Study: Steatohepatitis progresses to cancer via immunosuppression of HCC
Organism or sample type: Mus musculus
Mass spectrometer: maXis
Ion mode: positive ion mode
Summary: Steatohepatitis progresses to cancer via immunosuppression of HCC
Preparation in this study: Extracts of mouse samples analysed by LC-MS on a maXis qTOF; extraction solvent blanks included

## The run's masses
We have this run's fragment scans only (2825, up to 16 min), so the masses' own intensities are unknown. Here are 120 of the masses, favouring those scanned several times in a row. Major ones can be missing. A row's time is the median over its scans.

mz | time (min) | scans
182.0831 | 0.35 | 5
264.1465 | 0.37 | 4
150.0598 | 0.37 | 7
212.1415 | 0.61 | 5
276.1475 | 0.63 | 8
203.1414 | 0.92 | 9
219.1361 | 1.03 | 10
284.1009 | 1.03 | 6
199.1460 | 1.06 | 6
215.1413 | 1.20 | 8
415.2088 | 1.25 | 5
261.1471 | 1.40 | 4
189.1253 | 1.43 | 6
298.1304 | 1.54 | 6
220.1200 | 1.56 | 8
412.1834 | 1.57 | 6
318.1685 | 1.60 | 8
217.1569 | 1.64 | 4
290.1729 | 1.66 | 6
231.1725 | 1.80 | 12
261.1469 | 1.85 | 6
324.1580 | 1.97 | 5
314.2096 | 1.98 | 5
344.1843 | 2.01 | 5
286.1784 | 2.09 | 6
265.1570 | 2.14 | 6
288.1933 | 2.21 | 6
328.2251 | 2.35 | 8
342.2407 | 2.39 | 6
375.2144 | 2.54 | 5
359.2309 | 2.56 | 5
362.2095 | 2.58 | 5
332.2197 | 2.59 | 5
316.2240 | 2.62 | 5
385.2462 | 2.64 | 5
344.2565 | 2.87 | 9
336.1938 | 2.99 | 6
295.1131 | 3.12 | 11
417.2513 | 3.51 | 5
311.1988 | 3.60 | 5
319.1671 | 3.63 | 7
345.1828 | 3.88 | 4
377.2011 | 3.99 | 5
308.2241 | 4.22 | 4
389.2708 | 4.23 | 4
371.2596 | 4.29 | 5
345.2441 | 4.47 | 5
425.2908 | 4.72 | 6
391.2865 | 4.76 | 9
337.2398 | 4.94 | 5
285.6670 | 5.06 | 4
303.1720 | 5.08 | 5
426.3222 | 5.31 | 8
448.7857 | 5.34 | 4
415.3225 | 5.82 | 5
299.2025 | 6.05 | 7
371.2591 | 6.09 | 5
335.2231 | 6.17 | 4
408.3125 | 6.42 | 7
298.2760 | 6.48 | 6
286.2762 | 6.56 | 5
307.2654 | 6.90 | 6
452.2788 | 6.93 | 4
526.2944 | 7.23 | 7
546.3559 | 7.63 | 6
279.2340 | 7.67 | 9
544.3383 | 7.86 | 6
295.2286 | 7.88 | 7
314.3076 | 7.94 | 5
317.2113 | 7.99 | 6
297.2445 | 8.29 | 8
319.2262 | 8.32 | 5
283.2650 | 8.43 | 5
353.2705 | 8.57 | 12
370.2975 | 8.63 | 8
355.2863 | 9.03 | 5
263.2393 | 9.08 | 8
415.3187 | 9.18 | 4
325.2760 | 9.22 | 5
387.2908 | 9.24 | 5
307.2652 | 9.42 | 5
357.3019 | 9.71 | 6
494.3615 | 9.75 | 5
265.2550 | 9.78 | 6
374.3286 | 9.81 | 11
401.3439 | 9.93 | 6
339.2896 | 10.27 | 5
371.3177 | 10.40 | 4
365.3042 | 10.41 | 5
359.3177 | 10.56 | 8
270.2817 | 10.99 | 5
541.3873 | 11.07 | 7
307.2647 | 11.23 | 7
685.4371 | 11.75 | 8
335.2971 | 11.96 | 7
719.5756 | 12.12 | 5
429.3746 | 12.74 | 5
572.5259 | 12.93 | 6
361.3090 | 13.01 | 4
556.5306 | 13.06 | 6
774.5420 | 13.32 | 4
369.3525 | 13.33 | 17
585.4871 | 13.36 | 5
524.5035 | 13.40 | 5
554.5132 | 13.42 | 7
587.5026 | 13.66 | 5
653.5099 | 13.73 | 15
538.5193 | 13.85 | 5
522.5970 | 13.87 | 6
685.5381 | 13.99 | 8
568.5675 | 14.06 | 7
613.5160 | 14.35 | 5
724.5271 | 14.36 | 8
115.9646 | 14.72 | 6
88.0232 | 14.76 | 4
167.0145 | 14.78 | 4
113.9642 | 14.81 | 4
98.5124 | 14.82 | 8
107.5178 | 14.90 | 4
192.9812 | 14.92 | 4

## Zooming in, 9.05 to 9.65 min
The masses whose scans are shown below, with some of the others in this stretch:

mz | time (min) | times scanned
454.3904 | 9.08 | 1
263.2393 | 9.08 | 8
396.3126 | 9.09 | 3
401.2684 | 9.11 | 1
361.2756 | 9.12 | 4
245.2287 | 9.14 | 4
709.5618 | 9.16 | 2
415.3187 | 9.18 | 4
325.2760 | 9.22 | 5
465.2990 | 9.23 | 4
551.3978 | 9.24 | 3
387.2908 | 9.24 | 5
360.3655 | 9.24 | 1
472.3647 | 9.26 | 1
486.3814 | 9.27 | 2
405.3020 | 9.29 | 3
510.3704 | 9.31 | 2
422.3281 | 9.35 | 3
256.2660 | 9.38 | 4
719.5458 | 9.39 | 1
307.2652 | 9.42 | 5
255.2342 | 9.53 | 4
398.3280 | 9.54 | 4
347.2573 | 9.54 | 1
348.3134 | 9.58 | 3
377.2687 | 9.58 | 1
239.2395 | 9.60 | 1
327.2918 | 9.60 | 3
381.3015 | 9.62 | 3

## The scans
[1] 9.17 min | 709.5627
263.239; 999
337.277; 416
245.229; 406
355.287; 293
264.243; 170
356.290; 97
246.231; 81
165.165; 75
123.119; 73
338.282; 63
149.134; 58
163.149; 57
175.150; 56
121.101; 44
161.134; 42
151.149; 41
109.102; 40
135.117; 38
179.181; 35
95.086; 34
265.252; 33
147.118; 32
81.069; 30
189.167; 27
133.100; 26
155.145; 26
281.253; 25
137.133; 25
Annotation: The ion is C42H77O8+. Estimated probability 1.00.
Peak assignments:
- 355.287 = C21H39O4+
- 337.277 = C21H37O3+
- 263.239 = C18H31O+
- 245.229 = C18H29+
- 175.150 = C13H19+
- 165.165 = C12H21+
- 163.149 = C12H19+
- 161.134 = C12H17+
- 151.149 = C11H19+
- 149.134 = C11H17+
- 123.119 = C9H15+
- 121.101 = C9H13+
- 109.102 = C8H13+

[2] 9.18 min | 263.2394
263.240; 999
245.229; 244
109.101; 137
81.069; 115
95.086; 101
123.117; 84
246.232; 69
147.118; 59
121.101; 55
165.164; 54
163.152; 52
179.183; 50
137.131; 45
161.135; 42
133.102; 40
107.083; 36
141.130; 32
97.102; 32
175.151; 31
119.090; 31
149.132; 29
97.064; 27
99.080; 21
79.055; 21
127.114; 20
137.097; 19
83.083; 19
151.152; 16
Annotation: The ion is C18H31O+. Estimated probability 1.00. Likely class: Fatty Acyls. Possibly formed in the source.
Peak assignments:
- 263.240 = precursor
- 245.229 = C18H29+ (H2O lost)
- 165.164 = C12H21+ (C6H10O lost)
- 161.135 = C12H17+
- 149.132 = C11H17+
- 147.118 = C11H15+
- 137.097 = C9H13O+
- 133.102 = C10H13+
- 127.114 = C8H15O+
- 123.117 = C9H15+
- 121.101 = C9H13+
- 109.101 = C8H13+
- 99.080 = C6H11O+
- 97.102 = C7H13+
- 97.064 = C6H9O+
- 95.086 = C7H11+
- 81.069 = C6H9+
- 79.055 = C6H7+

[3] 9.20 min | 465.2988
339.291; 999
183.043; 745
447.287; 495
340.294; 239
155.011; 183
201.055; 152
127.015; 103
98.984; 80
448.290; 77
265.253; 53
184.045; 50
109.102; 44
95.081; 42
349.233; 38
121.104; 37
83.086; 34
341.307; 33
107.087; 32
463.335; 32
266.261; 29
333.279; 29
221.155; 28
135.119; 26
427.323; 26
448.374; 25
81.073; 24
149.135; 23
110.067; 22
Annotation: Ion C23H46O7P+, likely [M+H]+ of C23H45O7P; structure open. Estimated probability 0.94.
Peak assignments:
- 447.287 = C23H44O6P+ (H2O lost)
- 339.291 = C21H39O3+
- 265.253 = C18H33O+
- 155.011 = C3H8O5P+
- 127.015 = C2H8O4P+
- 109.102 = C8H13+
- 98.984 = H4O4P+
Possible structures for C23H45O7P [M+H]+ (probability):
- 0.48 CCCCCCCCC=CCCCCCCCC(=O)OCC(O)COP(=O)(O)OCC
- 0.19 CCCCCCCCC=CCCCCCCCC(=O)OCC(O)COP(=O)(OC)OC
- 0.33 other

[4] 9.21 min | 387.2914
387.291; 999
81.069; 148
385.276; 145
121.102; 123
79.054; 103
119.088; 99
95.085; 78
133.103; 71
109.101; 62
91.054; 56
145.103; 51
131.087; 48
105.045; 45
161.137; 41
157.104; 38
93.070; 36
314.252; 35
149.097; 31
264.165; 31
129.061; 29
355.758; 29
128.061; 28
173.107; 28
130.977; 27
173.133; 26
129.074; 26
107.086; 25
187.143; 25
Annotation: The ion is C25H39O3+. Estimated probability 1.00.
Peak assignments:
- 387.291 = precursor
- 173.133 = C13H17+
- 149.097 = C10H13O+
- 145.103 = C11H13+
- 133.103 = C10H13+
- 131.087 = C10H11+
- 121.102 = C9H13+
- 119.088 = C9H11+
- 109.101 = C8H13+
- 107.086 = C8H11+
- 95.085 = C7H11+
- 93.070 = C7H9+
- 91.054 = C7H7+
- 81.069 = C6H9+
- 79.054 = C6H7+

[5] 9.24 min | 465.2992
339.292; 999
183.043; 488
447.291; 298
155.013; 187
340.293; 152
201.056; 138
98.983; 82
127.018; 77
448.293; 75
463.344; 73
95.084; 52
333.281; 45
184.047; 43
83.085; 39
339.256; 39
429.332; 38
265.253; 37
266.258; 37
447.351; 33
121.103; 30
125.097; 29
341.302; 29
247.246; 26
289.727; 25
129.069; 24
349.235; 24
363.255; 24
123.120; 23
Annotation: Ion C23H46O7P+, likely [M+H]+ of C23H45O7P; structure open. Estimated probability 0.96.
Peak assignments:
- 447.291 = C23H44O6P+ (H2O lost)
- 339.292 = C21H39O3+
- 333.281 = C22H37O2+
- 183.043 = C5H12O5P+
- 98.983 = H4O4P+
Possible structures for C23H45O7P [M+H]+ (probability):
- 0.50 CCCCCCCCC=CCCCCCCCC(=O)OCC(O)COP(=O)(O)OCC
- 0.18 CCCCCCCCC=CCCCCCCCC(=O)OCC(O)COP(=O)(OC)OC
- 0.32 other

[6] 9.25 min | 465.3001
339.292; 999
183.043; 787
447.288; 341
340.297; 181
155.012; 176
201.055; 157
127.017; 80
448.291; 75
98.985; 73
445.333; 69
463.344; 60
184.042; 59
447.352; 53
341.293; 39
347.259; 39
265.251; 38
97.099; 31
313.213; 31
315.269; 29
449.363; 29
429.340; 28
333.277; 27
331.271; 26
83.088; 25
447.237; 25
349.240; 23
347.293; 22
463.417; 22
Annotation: Ion C23H46O7P+, likely [M+H]+ of C23H45O7P; structure open. Estimated probability 0.97.
Peak assignments:
- 447.288 = C23H44O6P+ (H2O lost)
- 339.292 = C21H39O3+
- 127.017 = C2H8O4P+
- 98.985 = H4O4P+
Possible structures for C23H45O7P [M+H]+ (probability):
- 0.50 CCCCCCCCC=CCCCCCCCC(=O)OCC(O)COP(=O)(O)OCC
- 0.18 CCCCCCCCC=CCCCCCCCC(=O)OCC(O)COP(=O)(OC)OC
- 0.32 other

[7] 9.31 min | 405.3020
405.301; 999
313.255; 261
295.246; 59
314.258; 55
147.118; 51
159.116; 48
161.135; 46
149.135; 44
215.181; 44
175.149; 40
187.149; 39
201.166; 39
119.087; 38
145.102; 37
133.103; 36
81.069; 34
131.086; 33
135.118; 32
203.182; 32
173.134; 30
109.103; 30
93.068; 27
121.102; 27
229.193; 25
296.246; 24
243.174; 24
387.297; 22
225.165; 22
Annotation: The ion is C25H41O4+. Estimated probability 1.00.
Peak assignments:
- 405.301 = precursor
- 313.255 = C22H33O+ (C3H8O3 lost)
- 295.246 = C22H31+
- 243.174 = C17H23O+
- 215.181 = C16H23+
- 203.182 = C15H23+
- 201.166 = C15H21+
- 187.149 = C14H19+
- 175.149 = C13H19+
- 173.134 = C13H17+
- 161.135 = C12H17+
- 159.116 = C12H15+
- 149.135 = C11H17+
- 147.118 = C11H15+
- 145.102 = C11H13+
- 135.118 = C10H15+
- 133.103 = C10H13+
- 131.086 = C10H11+
- 121.102 = C9H13+
- 119.087 = C9H11+
- 109.103 = C8H13+
- 81.069 = C6H9+

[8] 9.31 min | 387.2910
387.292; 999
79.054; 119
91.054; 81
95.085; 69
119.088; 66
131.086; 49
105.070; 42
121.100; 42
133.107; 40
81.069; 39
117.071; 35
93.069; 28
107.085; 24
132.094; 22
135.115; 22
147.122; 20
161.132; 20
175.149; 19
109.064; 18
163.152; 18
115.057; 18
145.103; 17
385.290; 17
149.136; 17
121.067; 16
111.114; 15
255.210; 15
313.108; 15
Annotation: The ion is C25H39O3+. Estimated probability 1.00.
Peak assignments:
- 387.292 = precursor
- 255.210 = C19H27+
- 175.149 = C13H19+
- 161.132 = C12H17+
- 145.103 = C11H13+
- 131.086 = C10H11+
- 121.100 = C9H13+
- 121.067 = C8H9O+
- 119.088 = C9H11+
- 117.071 = C9H9+
- 109.064 = C7H9O+
- 107.085 = C8H11+
- 105.070 = C8H9+
- 95.085 = C7H11+
- 93.069 = C7H9+
- 91.054 = C7H7+
- 81.069 = C6H9+
- 79.054 = C6H7+

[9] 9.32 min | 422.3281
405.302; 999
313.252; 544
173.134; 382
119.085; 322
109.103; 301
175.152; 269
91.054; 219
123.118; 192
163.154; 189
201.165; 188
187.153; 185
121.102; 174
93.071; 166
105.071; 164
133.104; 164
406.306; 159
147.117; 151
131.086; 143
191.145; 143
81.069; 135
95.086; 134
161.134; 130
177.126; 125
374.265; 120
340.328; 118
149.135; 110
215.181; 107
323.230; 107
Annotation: The ion is C25H44NO4+. Estimated probability 1.00.
Peak assignments:
- 405.302 = C25H41O4+ (NH3 lost)
- 313.252 = C22H33O+
- 215.181 = C16H23+
- 201.165 = C15H21+
- 191.145 = C13H19O+
- 177.126 = C12H17O+
- 173.134 = C13H17+
- 161.134 = C12H17+
- 149.135 = C11H17+
- 147.117 = C11H15+
- 131.086 = C10H11+
- 123.118 = C9H15+
- 121.102 = C9H13+
- 119.085 = C9H11+
- 109.103 = C8H13+
- 105.071 = C8H9+
- 95.086 = C7H11+
- 93.071 = C7H9+
- 91.054 = C7H7+
- 81.069 = C6H9+

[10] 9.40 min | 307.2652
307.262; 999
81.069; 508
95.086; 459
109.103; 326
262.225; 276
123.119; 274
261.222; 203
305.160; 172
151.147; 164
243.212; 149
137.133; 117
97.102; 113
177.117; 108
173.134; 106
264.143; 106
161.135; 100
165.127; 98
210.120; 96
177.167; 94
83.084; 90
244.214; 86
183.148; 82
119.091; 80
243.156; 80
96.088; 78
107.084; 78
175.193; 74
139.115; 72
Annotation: The ion is C20H35O2+. Estimated probability 0.99. Likely class: Fatty Acyls.
Peak assignments:
- 307.262 = precursor
- 261.222 = C18H29O+ (C2H6O lost)
- 243.212 = C18H27+
- 165.127 = C11H17O+
- 151.147 = C11H19+
- 137.133 = C10H17+
- 123.119 = C9H15+
- 109.103 = C8H13+
- 97.102 = C7H13+
- 95.086 = C7H11+
- 83.084 = C6H11+
- 81.069 = C6H9+

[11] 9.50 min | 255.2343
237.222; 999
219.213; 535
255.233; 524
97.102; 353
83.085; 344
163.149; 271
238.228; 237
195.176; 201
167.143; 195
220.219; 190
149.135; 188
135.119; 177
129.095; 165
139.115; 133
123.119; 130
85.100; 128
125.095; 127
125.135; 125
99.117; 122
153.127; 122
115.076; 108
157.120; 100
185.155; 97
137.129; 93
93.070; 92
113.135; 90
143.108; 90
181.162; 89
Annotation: The ion is C16H31O2+. Estimated probability 0.99.
Peak assignments:
- 255.233 = precursor
- 237.222 = C16H29O+ (H2O lost)
- 219.213 = C16H27+ (2 H2O lost)
- 195.176 = C13H23O+ (C3H8O lost)
- 185.155 = C11H21O2+ (C5H10 lost)
- 181.162 = C12H21O+ (C4H10O lost)
- 167.143 = C11H19O+ (C5H12O lost)
- 153.127 = C10H17O+
- 143.108 = C8H15O2+
- 135.119 = C10H15+
- 125.135 = C9H17+
- 125.095 = C8H13O+
- 123.119 = C9H15+
- 115.076 = C6H11O2+
- 99.117 = C7H15+
- 97.102 = C7H13+
- 93.070 = C7H9+
- 85.100 = C6H13+
- 83.085 = C6H11+

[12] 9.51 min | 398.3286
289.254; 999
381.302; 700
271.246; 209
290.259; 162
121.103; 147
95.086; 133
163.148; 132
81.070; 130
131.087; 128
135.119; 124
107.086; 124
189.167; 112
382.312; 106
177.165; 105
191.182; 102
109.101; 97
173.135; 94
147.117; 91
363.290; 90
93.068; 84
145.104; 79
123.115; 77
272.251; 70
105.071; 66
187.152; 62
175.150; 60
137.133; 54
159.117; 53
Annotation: The ion is C23H44NO4+. Estimated probability 1.00. Likely class: Glycerolipids.
Peak assignments:
- 381.302 = C23H41O4+ (NH3 lost)
- 363.290 = C23H39O3+ (H2O + NH3 lost)
- 289.254 = C20H33O+
- 271.246 = C20H31+
- 191.182 = C14H23+
- 189.167 = C14H21+
- 177.165 = C13H21+
- 175.150 = C13H19+
- 173.135 = C13H17+
- 163.148 = C12H19+
- 159.117 = C12H15+
- 147.117 = C11H15+
- 145.104 = C11H13+
- 137.133 = C10H17+
- 135.119 = C10H15+
- 131.087 = C10H11+
- 121.103 = C9H13+
- 109.101 = C8H13+
- 107.086 = C8H11+
- 105.071 = C8H9+
- 95.086 = C7H11+
- 81.070 = C6H9+

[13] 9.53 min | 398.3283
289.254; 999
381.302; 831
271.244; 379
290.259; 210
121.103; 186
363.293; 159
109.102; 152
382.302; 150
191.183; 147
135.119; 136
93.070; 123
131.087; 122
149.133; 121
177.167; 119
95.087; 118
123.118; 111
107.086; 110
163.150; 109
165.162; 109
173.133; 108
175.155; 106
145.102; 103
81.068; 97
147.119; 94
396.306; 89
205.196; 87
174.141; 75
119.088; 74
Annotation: The ion is C23H44NO4+. Estimated probability 1.00.
Peak assignments:
- 382.302 = C22H40NO4+ (CH4 lost)
- 381.302 = C23H41O4+ (NH3 lost)
- 363.293 = C23H39O3+ (H2O + NH3 lost)
- 289.254 = C20H33O+
- 271.244 = C20H31+
- 205.196 = C15H25+
- 177.167 = C13H21+
- 173.133 = C13H17+
- 163.150 = C12H19+
- 149.133 = C11H17+
- 147.119 = C11H15+
- 145.102 = C11H13+
- 135.119 = C10H15+
- 131.087 = C10H11+
- 123.118 = C9H15+
- 121.103 = C9H13+
- 119.088 = C9H11+
- 109.102 = C8H13+
- 107.086 = C8H11+
- 95.087 = C7H11+
- 93.070 = C7H9+
- 81.068 = C6H9+

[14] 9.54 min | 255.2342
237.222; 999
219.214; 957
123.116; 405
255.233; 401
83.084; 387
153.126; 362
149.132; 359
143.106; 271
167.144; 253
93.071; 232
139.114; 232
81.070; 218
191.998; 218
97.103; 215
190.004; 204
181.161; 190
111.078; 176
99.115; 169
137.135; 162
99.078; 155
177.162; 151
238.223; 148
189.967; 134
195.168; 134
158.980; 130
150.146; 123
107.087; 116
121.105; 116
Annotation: The ion is C16H31O2+. Estimated probability 0.96.
Peak assignments:
- 255.233 = precursor
- 237.222 = C16H29O+ (H2O lost)
- 219.214 = C16H27+ (2 H2O lost)
- 181.161 = C12H21O+ (C4H10O lost)
- 167.144 = C11H19O+ (C5H12O lost)
- 153.126 = C10H17O+
- 143.106 = C8H15O2+
- 139.114 = C9H15O+
- 137.135 = C10H17+
- 107.087 = C8H11+
- 99.115 = C7H15+
- 97.103 = C7H13+
- 93.071 = C7H9+
- 81.070 = C6H9+

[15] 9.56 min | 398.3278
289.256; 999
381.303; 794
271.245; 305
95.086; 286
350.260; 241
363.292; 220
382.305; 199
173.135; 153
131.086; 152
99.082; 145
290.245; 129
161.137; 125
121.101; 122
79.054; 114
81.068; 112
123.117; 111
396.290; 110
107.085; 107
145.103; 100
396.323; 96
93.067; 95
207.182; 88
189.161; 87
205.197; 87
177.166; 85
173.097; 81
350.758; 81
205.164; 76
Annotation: The ion is C23H44NO4+. Estimated probability 1.00.
Peak assignments:
- 381.303 = C23H41O4+ (NH3 lost)
- 363.292 = C23H39O3+ (H2O + NH3 lost)
- 289.256 = C20H33O+
- 271.245 = C20H31+
- 205.197 = C15H25+
- 177.166 = C13H21+
- 173.135 = C13H17+
- 173.097 = C12H13O+
- 145.103 = C11H13+
- 131.086 = C10H11+
- 123.117 = C9H15+
- 121.101 = C9H13+
- 107.085 = C8H11+
- 99.082 = C6H11O+
- 95.086 = C7H11+
- 81.068 = C6H9+
- 79.054 = C6H7+

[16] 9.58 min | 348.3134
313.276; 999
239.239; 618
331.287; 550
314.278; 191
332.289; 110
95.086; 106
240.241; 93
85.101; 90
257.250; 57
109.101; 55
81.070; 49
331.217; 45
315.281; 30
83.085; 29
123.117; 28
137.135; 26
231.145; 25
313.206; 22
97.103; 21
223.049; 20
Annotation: [M+NH4]+ of C19H38O4. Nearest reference: MG 16:0; the fit is partial.
Peak assignments:
- 331.287 = C19H39O4+ (NH3 lost)
- 313.276 = C19H37O3+ (H2O + NH3 lost)
- 257.250 = C16H33O2+ (C3H9NO2 lost)
- 239.239 = C16H31O+
- 137.135 = C10H17+
- 123.117 = C9H15+
- 109.101 = C8H13+
- 97.103 = C7H13+
- 95.086 = C7H11+
- 85.101 = C6H13+
- 83.085 = C6H11+
- 81.070 = C6H9+

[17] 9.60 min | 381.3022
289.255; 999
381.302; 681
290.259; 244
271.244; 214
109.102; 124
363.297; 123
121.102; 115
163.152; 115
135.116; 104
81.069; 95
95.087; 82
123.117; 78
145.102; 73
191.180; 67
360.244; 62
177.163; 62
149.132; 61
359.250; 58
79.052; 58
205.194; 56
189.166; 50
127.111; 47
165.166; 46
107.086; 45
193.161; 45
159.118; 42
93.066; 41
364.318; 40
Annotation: The ion is C23H41O4+. Estimated probability 0.99.
Peak assignments:
- 381.302 = precursor
- 289.255 = C20H33O+ (C3H8O3 lost)
- 271.244 = C20H31+
- 205.194 = C15H25+
- 193.161 = C13H21O+
- 191.180 = C14H23+
- 189.166 = C14H21+
- 177.163 = C13H21+
- 165.166 = C12H21+
- 159.118 = C12H15+
- 149.132 = C11H17+
- 145.102 = C11H13+
- 135.116 = C10H15+
- 127.111 = C8H15O+
- 123.117 = C9H15+
- 121.102 = C9H13+
- 109.102 = C8H13+
- 107.086 = C8H11+
- 95.087 = C7H11+
- 81.069 = C6H9+

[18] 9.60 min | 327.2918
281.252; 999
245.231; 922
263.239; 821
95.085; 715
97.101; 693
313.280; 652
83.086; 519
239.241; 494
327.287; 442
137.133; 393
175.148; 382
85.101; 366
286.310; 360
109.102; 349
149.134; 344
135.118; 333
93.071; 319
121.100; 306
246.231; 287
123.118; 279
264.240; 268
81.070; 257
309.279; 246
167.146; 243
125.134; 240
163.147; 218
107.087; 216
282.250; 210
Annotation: The ion is C20H39O3+. Estimated probability 0.94.
Peak assignments:
- 309.279 = C20H37O2+ (H2O lost)
- 281.252 = C18H33O2+ (C2H6O lost)
- 263.239 = C18H31O+
- 239.241 = C16H31O+ (C4H8O2 lost)
- 175.148 = C13H19+
- 167.146 = C11H19O+
- 149.134 = C11H17+
- 137.133 = C10H17+
- 135.118 = C10H15+
- 125.134 = C9H17+
- 123.118 = C9H15+
- 121.100 = C9H13+
- 109.102 = C8H13+
- 107.087 = C8H11+
- 97.101 = C7H13+
- 95.085 = C7H11+
- 93.071 = C7H9+
- 85.101 = C6H13+
- 83.086 = C6H11+
- 81.070 = C6H9+

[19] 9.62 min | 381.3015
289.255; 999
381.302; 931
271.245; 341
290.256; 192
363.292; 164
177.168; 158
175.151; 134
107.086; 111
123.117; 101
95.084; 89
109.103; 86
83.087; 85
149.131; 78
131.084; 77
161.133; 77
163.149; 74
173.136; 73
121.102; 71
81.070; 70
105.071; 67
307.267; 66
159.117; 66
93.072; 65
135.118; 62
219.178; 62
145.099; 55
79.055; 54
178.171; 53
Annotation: The ion is C23H41O4+. A better scan would help confirm this. Estimated probability 0.97.
Peak assignments:
- 381.302 = precursor
- 363.292 = C23H39O3+ (H2O lost)
- 307.267 = C20H35O2+ (C3H6O2 lost)
- 289.255 = C20H33O+ (C3H8O3 lost)
- 271.245 = C20H31+
- 175.151 = C13H19+
- 163.149 = C12H19+
- 161.133 = C12H17+
- 159.117 = C12H15+
- 135.118 = C10H15+
- 123.117 = C9H15+
- 121.102 = C9H13+
- 109.103 = C8H13+
- 107.086 = C8H11+
- 105.071 = C8H9+
- 95.084 = C7H11+
- 93.072 = C7H9+
- 83.087 = C6H11+
- 81.070 = C6H9+
- 79.055 = C6H7+

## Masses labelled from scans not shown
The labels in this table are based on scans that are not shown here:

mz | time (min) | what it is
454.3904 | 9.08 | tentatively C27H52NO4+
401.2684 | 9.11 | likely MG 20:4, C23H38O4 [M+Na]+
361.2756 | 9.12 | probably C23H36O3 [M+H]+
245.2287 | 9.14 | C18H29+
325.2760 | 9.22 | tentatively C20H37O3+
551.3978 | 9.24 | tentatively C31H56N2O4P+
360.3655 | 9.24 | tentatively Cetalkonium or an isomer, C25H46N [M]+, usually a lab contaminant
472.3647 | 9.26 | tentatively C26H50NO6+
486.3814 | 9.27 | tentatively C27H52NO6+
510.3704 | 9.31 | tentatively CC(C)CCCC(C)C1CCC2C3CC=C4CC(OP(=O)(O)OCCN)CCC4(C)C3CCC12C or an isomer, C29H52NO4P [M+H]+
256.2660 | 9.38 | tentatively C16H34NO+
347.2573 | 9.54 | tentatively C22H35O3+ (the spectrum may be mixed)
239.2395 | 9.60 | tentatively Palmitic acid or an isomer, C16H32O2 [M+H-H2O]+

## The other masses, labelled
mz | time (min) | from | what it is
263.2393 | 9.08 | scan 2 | C18H31O+
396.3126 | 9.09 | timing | probably [M+NH4]+ of the molecule that gives 401.2684 (likely MG 20:4)
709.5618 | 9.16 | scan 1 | C42H77O8+
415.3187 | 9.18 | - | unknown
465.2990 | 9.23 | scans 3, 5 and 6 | probably C23H45O7P [M+H]+
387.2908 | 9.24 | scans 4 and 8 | C25H39O3+
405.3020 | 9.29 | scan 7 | C25H41O4+
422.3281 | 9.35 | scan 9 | C25H44NO4+
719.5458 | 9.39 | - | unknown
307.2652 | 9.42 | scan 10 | C20H35O2+
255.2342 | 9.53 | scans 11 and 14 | C16H31O2+
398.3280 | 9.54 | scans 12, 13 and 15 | C23H44NO4+
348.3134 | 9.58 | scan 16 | tentatively MG 16:0 or an isomer, C19H38O4 [M+NH4]+
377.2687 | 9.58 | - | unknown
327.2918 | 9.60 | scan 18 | C20H39O3+
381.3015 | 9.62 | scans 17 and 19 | C23H41O4+

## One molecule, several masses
- At 9.11 min, 2 masses probably come from one molecule, likely MG 20:4 (C23H38O4): 401.2684 [M+Na]+ and 396.3126 [M+NH4]+.